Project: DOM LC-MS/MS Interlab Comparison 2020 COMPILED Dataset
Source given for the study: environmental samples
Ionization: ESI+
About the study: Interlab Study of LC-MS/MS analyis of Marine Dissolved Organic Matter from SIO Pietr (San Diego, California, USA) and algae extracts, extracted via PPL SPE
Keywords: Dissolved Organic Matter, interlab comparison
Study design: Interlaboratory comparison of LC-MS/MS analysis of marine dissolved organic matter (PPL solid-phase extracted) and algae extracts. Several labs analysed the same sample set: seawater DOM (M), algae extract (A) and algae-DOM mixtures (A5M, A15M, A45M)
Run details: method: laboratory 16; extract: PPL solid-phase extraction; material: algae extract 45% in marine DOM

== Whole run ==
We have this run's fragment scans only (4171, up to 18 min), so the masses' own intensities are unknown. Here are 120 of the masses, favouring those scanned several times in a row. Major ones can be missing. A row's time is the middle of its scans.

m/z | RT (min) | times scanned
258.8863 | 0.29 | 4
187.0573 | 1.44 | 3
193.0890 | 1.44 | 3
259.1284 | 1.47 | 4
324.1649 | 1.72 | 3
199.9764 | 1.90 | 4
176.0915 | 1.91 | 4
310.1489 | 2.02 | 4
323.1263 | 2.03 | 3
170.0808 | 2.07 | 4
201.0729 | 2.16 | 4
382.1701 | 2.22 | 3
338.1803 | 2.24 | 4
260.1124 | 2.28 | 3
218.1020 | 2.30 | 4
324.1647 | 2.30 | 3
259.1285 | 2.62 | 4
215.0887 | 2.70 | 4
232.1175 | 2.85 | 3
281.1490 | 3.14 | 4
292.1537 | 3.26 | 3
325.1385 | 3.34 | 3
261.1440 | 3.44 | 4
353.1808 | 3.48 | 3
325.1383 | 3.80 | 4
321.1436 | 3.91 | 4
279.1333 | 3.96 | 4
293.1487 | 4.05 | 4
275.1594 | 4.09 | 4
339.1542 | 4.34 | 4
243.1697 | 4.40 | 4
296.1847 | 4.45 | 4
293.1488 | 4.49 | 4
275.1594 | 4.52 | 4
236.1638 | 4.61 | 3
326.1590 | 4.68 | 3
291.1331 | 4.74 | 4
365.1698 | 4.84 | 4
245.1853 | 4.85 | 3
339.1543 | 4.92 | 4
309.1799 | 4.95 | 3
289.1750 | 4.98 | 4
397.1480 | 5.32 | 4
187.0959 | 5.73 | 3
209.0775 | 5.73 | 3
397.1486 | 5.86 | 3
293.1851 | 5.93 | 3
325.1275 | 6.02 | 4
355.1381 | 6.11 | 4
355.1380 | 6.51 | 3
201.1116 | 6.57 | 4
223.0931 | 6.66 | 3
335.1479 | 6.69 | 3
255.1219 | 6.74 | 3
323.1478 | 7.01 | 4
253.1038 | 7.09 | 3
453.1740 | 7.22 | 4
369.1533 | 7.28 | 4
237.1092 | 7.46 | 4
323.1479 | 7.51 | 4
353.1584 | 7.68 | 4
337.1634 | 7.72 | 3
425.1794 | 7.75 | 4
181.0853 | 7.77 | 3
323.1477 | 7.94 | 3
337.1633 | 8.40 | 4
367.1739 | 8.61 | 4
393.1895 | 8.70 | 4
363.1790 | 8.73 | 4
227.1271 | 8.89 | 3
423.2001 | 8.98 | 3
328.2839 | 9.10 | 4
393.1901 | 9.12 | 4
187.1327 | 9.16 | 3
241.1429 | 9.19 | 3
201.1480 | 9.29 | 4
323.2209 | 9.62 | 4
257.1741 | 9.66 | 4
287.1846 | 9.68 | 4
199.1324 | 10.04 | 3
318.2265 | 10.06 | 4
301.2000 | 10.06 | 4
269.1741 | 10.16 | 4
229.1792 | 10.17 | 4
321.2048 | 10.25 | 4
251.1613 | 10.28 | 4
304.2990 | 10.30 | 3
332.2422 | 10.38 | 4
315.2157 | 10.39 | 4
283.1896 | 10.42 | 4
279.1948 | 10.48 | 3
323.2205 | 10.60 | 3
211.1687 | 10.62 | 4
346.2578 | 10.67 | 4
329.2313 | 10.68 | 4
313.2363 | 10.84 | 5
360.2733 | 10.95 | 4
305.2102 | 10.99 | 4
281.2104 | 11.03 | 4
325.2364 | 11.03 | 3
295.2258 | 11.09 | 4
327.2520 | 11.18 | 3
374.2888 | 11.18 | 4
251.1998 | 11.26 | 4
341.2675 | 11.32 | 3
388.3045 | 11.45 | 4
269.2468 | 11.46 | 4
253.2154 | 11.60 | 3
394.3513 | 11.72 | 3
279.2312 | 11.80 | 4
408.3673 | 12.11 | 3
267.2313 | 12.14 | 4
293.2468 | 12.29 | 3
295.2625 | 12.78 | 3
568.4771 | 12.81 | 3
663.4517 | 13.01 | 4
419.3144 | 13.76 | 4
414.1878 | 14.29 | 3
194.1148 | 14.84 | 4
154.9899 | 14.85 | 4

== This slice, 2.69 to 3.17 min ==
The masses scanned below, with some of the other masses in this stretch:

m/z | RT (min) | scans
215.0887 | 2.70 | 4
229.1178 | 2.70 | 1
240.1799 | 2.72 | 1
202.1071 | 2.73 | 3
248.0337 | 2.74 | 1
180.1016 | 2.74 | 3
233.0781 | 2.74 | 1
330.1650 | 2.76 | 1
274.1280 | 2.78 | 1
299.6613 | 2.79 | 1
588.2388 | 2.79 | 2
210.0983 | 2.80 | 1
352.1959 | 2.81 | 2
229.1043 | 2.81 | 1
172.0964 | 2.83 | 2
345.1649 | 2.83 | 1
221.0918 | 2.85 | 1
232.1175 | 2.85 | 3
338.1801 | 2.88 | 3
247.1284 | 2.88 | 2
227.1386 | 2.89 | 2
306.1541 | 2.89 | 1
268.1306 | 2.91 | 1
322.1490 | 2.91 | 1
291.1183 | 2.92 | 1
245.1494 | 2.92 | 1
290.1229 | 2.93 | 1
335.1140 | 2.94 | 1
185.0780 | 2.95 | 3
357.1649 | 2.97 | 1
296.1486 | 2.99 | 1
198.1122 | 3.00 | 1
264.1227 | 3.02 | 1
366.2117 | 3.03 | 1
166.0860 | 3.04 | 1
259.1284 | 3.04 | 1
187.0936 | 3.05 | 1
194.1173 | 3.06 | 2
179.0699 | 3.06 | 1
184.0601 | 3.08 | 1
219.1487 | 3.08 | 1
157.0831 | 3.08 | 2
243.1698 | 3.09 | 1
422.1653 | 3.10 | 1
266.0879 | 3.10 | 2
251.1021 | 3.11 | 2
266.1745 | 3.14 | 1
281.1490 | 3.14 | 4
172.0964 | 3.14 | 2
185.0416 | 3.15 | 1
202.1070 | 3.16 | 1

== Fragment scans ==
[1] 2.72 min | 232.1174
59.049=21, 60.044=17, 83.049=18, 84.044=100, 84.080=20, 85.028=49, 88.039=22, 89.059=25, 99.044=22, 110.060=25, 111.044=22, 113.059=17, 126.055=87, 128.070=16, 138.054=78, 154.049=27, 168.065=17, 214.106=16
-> Ion formula C10H18NO5+; adduct and structure open.
Annotated peaks: 214.106 C10H16NO4+ loss of H2O | 168.065 C8H10NO3+ | 154.049 C7H8NO3+ | 138.054 C7H8NO2+ | 128.070 C6H10NO2+ | 126.055 C6H8NO2+ | 113.059 C6H9O2+ | 111.044 C6H7O2+ | 110.060 C6H8NO+ | 99.044 C5H7O2+ | 89.059 C4H9O2+ | 88.039 C3H6NO2+ | 85.028 C4H5O2+ | 84.080 C5H10N+ | 84.044 C4H6NO+ | 83.049 C5H7O+ | 60.044 C2H6NO+ | 59.049 C3H7O+

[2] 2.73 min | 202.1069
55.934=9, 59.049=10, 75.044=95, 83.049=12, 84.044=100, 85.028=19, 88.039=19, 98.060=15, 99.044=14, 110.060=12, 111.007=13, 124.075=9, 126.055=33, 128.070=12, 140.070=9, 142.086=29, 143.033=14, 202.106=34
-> Ion formula C9H16NO4+; adduct and structure open.
Annotated peaks: 202.106 precursor | 143.033 C6H7O4+ loss of C3H9N | 142.086 C7H12NO2+ loss of C2H4O2 | 140.070 C7H10NO2+ loss of C2H6O2 | 128.070 C6H10NO2+ loss of C3H6O2 | 126.055 C6H8NO2+ loss of C3H8O2 | 124.075 C7H10NO+ loss of C2H6O3 | 111.007 C5H3O3+ | 110.060 C6H8NO+ loss of C3H8O3 | 99.044 C5H7O2+ | 98.060 C5H8NO+ | 88.039 C3H6NO2+ | 85.028 C4H5O2+ | 84.044 C4H6NO+ | 83.049 C5H7O+ | 75.044 C3H7O2+ | 59.049 C3H7O+

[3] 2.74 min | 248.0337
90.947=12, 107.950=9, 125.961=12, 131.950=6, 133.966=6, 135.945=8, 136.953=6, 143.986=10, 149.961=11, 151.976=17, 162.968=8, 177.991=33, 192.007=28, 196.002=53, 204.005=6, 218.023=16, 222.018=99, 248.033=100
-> Mass differences fit CH2O to 218.023. Formula: undetermined. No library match.

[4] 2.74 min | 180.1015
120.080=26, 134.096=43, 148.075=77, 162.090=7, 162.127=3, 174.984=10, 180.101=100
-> Ion C10H14NO2+, likely [M+H]+ of C10H13NO2; structure open.
Annotated peaks: 180.101 precursor | 162.090 C10H12NO+ loss of H2O | 148.075 C9H10NO+ loss of CH4O | 134.096 C9H12N+ loss of CH2O2 | 120.080 C8H10N+ loss of C2H4O2

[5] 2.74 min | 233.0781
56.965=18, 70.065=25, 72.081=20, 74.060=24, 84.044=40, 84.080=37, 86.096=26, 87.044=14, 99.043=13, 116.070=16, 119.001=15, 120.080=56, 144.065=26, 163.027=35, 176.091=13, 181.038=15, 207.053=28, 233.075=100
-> Low-mass fragments fit 116.070 C5H10NO2+, 99.043 C5H7O2+, 87.044 C4H7O2+, 86.096 C5H12N+, 84.080 C5H10N+, 84.044 C4H6NO+, 74.060 C3H8NO+, 72.081 C4H10N+, 70.065 C4H8N+. Possible markers: 86.096 (leucine or isoleucine immonium), 84.080 (lysine or pipecolate immonium), 84.044 (glutamate or glutamine fragment). Formula: undetermined. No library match.

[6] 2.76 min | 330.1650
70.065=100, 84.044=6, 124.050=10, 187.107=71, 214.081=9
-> Ion C14H24N3O6+, likely [M+H]+ of C14H23N3O6; structure open.
Annotated peaks: 214.081 C8H12N3O4+ | 187.107 C8H15N2O3+ | 124.050 C5H6N3O+ | 84.044 C4H6NO+ | 70.065 C4H8N+

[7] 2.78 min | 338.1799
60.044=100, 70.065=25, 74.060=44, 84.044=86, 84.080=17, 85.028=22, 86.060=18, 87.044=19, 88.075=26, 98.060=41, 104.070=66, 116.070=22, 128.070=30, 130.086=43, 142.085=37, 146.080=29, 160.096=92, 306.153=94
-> Ion formula C14H28NO8+; adduct and structure open. Class: Organooxygen compounds.
Annotated peaks: 306.153 C13H24NO7+ loss of CH4O | 160.096 C7H14NO3+ | 146.080 C6H12NO3+ | 142.085 C7H12NO2+ | 130.086 C6H12NO2+ | 128.070 C6H10NO2+ | 116.070 C5H10NO2+ | 104.070 C4H10NO2+ | 98.060 C5H8NO+ | 88.075 C4H10NO+ | 87.044 C4H7O2+ | 86.060 C4H8NO+ | 85.028 C4H5O2+ | 84.080 C5H10N+ | 84.044 C4H6NO+ | 74.060 C3H8NO+ | 70.065 C4H8N+ | 60.044 C2H6NO+

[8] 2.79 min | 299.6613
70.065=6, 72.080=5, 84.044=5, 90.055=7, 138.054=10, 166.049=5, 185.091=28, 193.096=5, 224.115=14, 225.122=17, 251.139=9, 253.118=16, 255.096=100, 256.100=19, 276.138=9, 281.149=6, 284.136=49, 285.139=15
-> Low-mass fragments fit 90.055 C3H8NO2+, 84.044 C4H6NO+, 72.080 C4H10N+, 70.065 C4H8N+. Formula: undetermined. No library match.

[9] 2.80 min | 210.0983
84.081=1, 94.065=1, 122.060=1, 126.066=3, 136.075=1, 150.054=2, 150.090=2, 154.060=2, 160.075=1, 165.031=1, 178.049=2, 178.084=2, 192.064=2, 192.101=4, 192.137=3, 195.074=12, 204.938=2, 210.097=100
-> Ion C8H12N5O2+, likely [M+H]+ of C8H11N5O2; structure open.
Annotated peaks: 210.097 precursor | 195.074 C7H9N5O2+• | 154.060 C6H8N3O2+ loss of C2H4N2 | 150.090 C7H10N4+• | 126.066 C5H8N3O+ loss of C3H4N2O | 94.065 C6H8N+ | 84.081 C5H10N+

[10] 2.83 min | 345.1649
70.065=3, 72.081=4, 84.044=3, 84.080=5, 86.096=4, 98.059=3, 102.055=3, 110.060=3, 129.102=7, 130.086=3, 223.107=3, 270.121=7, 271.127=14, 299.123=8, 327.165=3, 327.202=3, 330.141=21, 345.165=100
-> Ion formula probably C15H25N2O7+. This ion alone may not settle the call.
Annotated peaks: 345.165 precursor | 330.141 C14H22N2O7+• | 299.123 C13H19N2O6+ loss of C2H6O | 271.127 C12H19N2O5+ loss of C3H6O2 | 270.121 C12H18N2O5+• | 223.107 C11H15N2O3+ | 130.086 C6H12NO2+ | 129.102 C6H13N2O+ | 110.060 C6H8NO+ | 102.055 C4H8NO2+ | 98.059 C5H8NO+ | 86.096 C5H12N+ | 84.080 C5H10N+ | 84.044 C4H6NO+ | 72.081 C4H10N+ | 70.065 C4H8N+

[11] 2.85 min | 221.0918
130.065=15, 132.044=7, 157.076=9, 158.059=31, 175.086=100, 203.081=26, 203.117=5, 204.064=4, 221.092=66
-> Ion C11H13N2O3+, likely [M+H]+ of C11H12N2O3; structure open.
Annotated peaks: 221.092 precursor | 204.064 C11H10NO3+ loss of NH3 | 203.081 C11H11N2O2+ loss of H2O | 175.086 C10H11N2O+ loss of CH2O2 | 158.059 C10H8NO+ loss of CH5NO2 | 157.076 C10H9N2+ loss of CH2O2 + H2O | 132.044 C8H6NO+ loss of C3H7NO2 | 130.065 C9H8N+ loss of C2H5NO3
Possible structures for C11H12N2O3 [M+H]+ (probability): Oxindolylalanine, NC(CC1C(=O)Nc2ccccc21)C(=O)O: 0.37 | O=C(O)C1CC2c3ccccc3NOC2N1: 0.04 | 2-(3-amino-2-oxo-3,4-dihydro-1H-quinolin-4-yl)acetic acid, NC1C(=O)Nc2ccccc2C1CC(=O)O: 0.04 | O=C(O)C1CC2(O)c3ccccc3NC2N1: 0.03 | something else: 0.52

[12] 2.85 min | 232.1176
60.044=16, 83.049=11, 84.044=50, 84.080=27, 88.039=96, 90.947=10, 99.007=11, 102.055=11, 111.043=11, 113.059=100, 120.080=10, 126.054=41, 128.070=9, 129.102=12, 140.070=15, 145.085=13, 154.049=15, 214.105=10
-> Ion C10H18NO5+, likely [M+H]+ of C10H17NO5; structure open.
Annotated peaks: 154.049 C7H8NO3+ | 145.085 C7H13O3+ loss of C3H5NO2 | 140.070 C7H10NO2+ loss of C3H8O3 | 128.070 C6H10NO2+ | 126.054 C6H8NO2+ | 120.080 C8H10N+ | 113.059 C6H9O2+ | 111.043 C6H7O2+ | 102.055 C4H8NO2+ | 99.007 C4H3O3+ | 88.039 C3H6NO2+ | 84.080 C5H10N+ | 84.044 C4H6NO+ | 83.049 C5H7O+ | 60.044 C2H6NO+

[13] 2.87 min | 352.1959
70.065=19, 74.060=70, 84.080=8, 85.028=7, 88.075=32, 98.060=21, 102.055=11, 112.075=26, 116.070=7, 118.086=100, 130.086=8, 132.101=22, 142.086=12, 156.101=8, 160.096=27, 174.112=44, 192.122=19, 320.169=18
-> Ion formula C15H30NO8+; adduct and structure open.
Annotated peaks: 320.169 C14H26NO7+ loss of CH4O | 192.122 C8H18NO4+ | 174.112 C8H16NO3+ | 160.096 C7H14NO3+ | 156.101 C8H14NO2+ | 142.086 C7H12NO2+ | 132.101 C6H14NO2+ | 130.086 C6H12NO2+ | 118.086 C5H12NO2+ | 116.070 C5H10NO2+ | 112.075 C6H10NO+ | 102.055 C4H8NO2+ | 98.060 C5H8NO+ | 88.075 C4H10NO+ | 85.028 C4H5O2+ | 84.080 C5H10N+ | 74.060 C3H8NO+ | 70.065 C4H8N+

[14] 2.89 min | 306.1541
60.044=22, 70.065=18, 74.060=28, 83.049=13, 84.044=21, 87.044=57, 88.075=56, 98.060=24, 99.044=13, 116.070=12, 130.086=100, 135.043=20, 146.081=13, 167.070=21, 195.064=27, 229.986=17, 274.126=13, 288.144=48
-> Ion formula C13H24NO7+; adduct and structure open.
Annotated peaks: 288.144 C13H22NO6+ loss of H2O | 195.064 C10H11O4+ | 167.070 C9H11O3+ | 146.081 C6H12NO3+ | 135.043 C8H7O2+ | 130.086 C6H12NO2+ | 116.070 C5H10NO2+ | 99.044 C5H7O2+ | 98.060 C5H8NO+ | 88.075 C4H10NO+ | 87.044 C4H7O2+ | 84.044 C4H6NO+ | 83.049 C5H7O+ | 74.060 C3H8NO+ | 70.065 C4H8N+ | 60.044 C2H6NO+

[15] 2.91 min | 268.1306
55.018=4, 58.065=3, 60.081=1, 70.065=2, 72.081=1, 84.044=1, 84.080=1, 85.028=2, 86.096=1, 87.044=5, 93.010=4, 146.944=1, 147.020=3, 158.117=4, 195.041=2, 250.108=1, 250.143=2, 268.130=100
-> Low-mass fragments fit 158.117 C8H16NO2+, 87.044 C4H7O2+, 86.096 C5H12N+, 85.028 C4H5O2+, 84.080 C5H10N+, 84.044 C4H6NO+, 72.081 C4H10N+, 70.065 C4H8N+, 60.081 C3H10N+, 58.065 C3H8N+, 55.018 C3H3O+. Possible markers: 86.096 (leucine or isoleucine immonium), 85.028 (the acylcarnitine marker), 84.080 (lysine or pipecolate immonium). Formula: undetermined. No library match.

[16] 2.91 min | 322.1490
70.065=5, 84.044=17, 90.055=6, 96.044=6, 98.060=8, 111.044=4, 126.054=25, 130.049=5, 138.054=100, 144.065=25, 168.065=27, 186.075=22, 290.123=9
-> Ion C13H24NO8+, likely [M+H]+ of C13H23NO8; structure open. Class: Organooxygen compounds.
Annotated peaks: 290.123 C12H20NO7+ loss of CH4O | 186.075 C8H12NO4+ | 168.065 C8H10NO3+ | 144.065 C6H10NO3+ | 138.054 C7H8NO2+ | 130.049 C5H8NO3+ | 126.054 C6H8NO2+ | 111.044 C6H7O2+ | 98.060 C5H8NO+ | 96.044 C5H6NO+ | 90.055 C3H8NO2+ | 84.044 C4H6NO+ | 70.065 C4H8N+

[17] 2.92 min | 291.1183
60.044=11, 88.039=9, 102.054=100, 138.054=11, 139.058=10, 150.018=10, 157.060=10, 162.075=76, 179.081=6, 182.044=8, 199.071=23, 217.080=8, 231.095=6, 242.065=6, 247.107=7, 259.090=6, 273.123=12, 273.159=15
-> Ion C11H19N2O7+, likely [M+H]+ of C11H18N2O7; structure open. Class: Carboxylic acids and derivatives.
Annotated peaks: 242.065 C10H12NO6+ | 217.080 C8H13N2O5+ loss of C3H6O2 | 199.071 C8H11N2O4+ loss of C3H8O3 | 182.044 C8H8NO4+ | 179.081 C9H11N2O2+ | 162.075 C6H12NO4+ | 157.060 C6H9N2O3+ | 150.018 C7H4NO3+ | 138.054 C7H8NO2+ | 102.054 C4H8NO2+ | 88.039 C3H6NO2+ | 60.044 C2H6NO+

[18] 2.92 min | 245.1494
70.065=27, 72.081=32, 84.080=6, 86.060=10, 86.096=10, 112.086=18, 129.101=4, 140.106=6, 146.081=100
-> Ion C11H21N2O4+, likely [M+H]+ of C11H20N2O4; structure open. Class: Carboxylic acids and derivatives.
Annotated peaks: 146.081 C6H12NO3+ loss of C5H9NO | 140.106 C8H14NO+ | 129.101 C6H13N2O+ | 86.096 C5H12N+ | 86.060 C4H8NO+ | 84.080 C5H10N+ | 72.081 C4H10N+ | 70.065 C4H8N+

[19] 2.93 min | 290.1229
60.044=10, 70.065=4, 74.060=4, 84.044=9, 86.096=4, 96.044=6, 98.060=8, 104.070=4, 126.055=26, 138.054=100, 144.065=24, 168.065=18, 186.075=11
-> Ion formula C12H20NO7+; adduct and structure open. Class: Organooxygen compounds.
Annotated peaks: 186.075 C8H12NO4+ | 168.065 C8H10NO3+ | 144.065 C6H10NO3+ | 138.054 C7H8NO2+ | 126.055 C6H8NO2+ | 104.070 C4H10NO2+ | 98.060 C5H8NO+ | 96.044 C5H6NO+ | 86.096 C5H12N+ | 84.044 C4H6NO+ | 74.060 C3H8NO+ | 70.065 C4H8N+ | 60.044 C2H6NO+

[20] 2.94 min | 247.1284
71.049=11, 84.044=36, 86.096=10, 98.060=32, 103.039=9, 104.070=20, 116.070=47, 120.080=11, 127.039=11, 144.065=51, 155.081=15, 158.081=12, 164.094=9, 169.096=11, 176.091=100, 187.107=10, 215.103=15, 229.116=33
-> Ion C10H19N2O5+, likely [M+H]+ of C10H18N2O5; structure open. Class: Carboxylic acids and derivatives.
Annotated peaks: 215.103 C9H15N2O4+ loss of CH4O | 187.107 C8H15N2O3+ loss of C2H4O2 | 176.091 C7H14NO4+ loss of C3H5NO | 169.096 C8H13N2O2+ loss of C2H6O3 | 158.081 C7H12NO3+ loss of C3H7NO2 | 155.081 C7H11N2O2+ loss of C3H8O3 | 144.065 C6H10NO3+ | 127.039 C6H7O3+ | 120.080 C8H10N+ | 116.070 C5H10NO2+ | 104.070 C4H10NO2+ | 103.039 C4H7O3+ | 98.060 C5H8NO+ | 86.096 C5H12N+ | 84.044 C4H6NO+ | 71.049 C4H7O+

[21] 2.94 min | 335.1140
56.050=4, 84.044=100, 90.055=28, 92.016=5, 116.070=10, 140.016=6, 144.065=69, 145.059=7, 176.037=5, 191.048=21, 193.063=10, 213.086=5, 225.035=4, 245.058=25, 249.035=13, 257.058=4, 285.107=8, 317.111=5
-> Low-mass fragments fit 144.065 C6H10NO3+, 116.070 C5H10NO2+, 90.055 C3H8NO2+, 84.044 C4H6NO+. Possible markers: 84.044 (glutamate or glutamine fragment). Formula: undetermined. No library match.

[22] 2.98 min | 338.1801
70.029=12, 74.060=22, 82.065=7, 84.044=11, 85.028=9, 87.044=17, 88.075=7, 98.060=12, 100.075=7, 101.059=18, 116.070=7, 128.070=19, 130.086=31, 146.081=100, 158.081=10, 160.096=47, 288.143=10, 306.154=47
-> Ion formula C14H28NO8+; adduct and structure open. Class: Organooxygen compounds.
Annotated peaks: 306.154 C13H24NO7+ loss of CH4O | 288.143 C13H22NO6+ | 160.096 C7H14NO3+ | 158.081 C7H12NO3+ | 146.081 C6H12NO3+ | 130.086 C6H12NO2+ | 128.070 C6H10NO2+ | 116.070 C5H10NO2+ | 101.059 C5H9O2+ | 100.075 C5H10NO+ | 98.060 C5H8NO+ | 88.075 C4H10NO+ | 87.044 C4H7O2+ | 85.028 C4H5O2+ | 84.044 C4H6NO+ | 82.065 C5H8N+ | 74.060 C3H8NO+ | 70.029 C3H4NO+

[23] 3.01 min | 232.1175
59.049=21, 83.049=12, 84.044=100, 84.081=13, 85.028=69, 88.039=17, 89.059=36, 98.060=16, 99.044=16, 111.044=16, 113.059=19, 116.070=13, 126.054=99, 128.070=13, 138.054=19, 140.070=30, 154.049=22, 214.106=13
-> Ion formula C10H18NO5+; adduct and structure open.
Annotated peaks: 214.106 C10H16NO4+ loss of H2O | 154.049 C7H8NO3+ | 140.070 C7H10NO2+ loss of C3H8O3 | 138.054 C7H8NO2+ | 128.070 C6H10NO2+ | 126.054 C6H8NO2+ | 116.070 C5H10NO2+ | 113.059 C6H9O2+ | 111.044 C6H7O2+ | 99.044 C5H7O2+ | 98.060 C5H8NO+ | 89.059 C4H9O2+ | 88.039 C3H6NO2+ | 85.028 C4H5O2+ | 84.081 C5H10N+ | 84.044 C4H6NO+ | 83.049 C5H7O+ | 59.049 C3H7O+

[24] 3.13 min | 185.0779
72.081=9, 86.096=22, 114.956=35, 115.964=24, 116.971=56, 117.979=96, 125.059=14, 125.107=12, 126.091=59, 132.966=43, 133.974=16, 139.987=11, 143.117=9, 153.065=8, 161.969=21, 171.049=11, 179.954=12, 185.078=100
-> Formula: undetermined. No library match.

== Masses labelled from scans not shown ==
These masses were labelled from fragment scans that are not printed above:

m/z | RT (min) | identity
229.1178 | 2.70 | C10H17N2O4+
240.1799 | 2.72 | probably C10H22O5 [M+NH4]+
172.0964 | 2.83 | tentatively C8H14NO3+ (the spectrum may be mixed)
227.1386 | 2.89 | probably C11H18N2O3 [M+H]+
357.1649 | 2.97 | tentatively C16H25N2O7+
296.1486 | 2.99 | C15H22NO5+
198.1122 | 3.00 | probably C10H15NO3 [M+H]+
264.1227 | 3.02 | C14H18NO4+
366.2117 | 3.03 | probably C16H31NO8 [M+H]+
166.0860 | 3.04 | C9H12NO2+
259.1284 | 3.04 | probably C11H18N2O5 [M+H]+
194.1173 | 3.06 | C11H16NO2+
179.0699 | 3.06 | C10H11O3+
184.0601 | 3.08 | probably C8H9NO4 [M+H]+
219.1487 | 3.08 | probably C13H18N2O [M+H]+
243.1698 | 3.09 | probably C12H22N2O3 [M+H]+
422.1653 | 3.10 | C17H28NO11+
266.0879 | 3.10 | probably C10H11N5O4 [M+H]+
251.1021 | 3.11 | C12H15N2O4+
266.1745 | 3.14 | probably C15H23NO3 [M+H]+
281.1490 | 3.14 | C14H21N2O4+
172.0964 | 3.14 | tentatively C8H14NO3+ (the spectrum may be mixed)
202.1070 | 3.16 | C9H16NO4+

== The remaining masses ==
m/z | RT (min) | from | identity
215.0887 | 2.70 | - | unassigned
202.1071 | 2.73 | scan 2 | C9H16NO4+
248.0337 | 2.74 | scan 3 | unassigned
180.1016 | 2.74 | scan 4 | probably C10H13NO2 [M+H]+
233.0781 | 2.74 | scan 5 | unassigned
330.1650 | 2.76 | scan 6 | probably C14H23N3O6 [M+H]+
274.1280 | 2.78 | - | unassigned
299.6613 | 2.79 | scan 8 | unassigned
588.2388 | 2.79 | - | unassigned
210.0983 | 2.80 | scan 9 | probably C8H11N5O2 [M+H]+
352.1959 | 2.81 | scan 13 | C15H30NO8+
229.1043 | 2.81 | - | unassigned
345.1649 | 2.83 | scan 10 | tentatively C15H25N2O7+
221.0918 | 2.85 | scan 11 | probably C11H12N2O3 [M+H]+
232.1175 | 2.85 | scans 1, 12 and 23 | probably C10H17NO5 [M+H]+
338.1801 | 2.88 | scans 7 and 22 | C14H28NO8+
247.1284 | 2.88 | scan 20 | probably C10H18N2O5 [M+H]+
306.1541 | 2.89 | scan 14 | C13H24NO7+
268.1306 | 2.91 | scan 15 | unassigned
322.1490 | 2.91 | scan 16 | probably C13H23NO8 [M+H]+
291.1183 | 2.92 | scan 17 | probably C11H18N2O7 [M+H]+
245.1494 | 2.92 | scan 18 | probably C11H20N2O4 [M+H]+
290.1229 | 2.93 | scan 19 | C12H20NO7+
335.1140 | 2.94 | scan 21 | unassigned
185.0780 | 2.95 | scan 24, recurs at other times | unassigned (perhaps background, or a peak's tail)
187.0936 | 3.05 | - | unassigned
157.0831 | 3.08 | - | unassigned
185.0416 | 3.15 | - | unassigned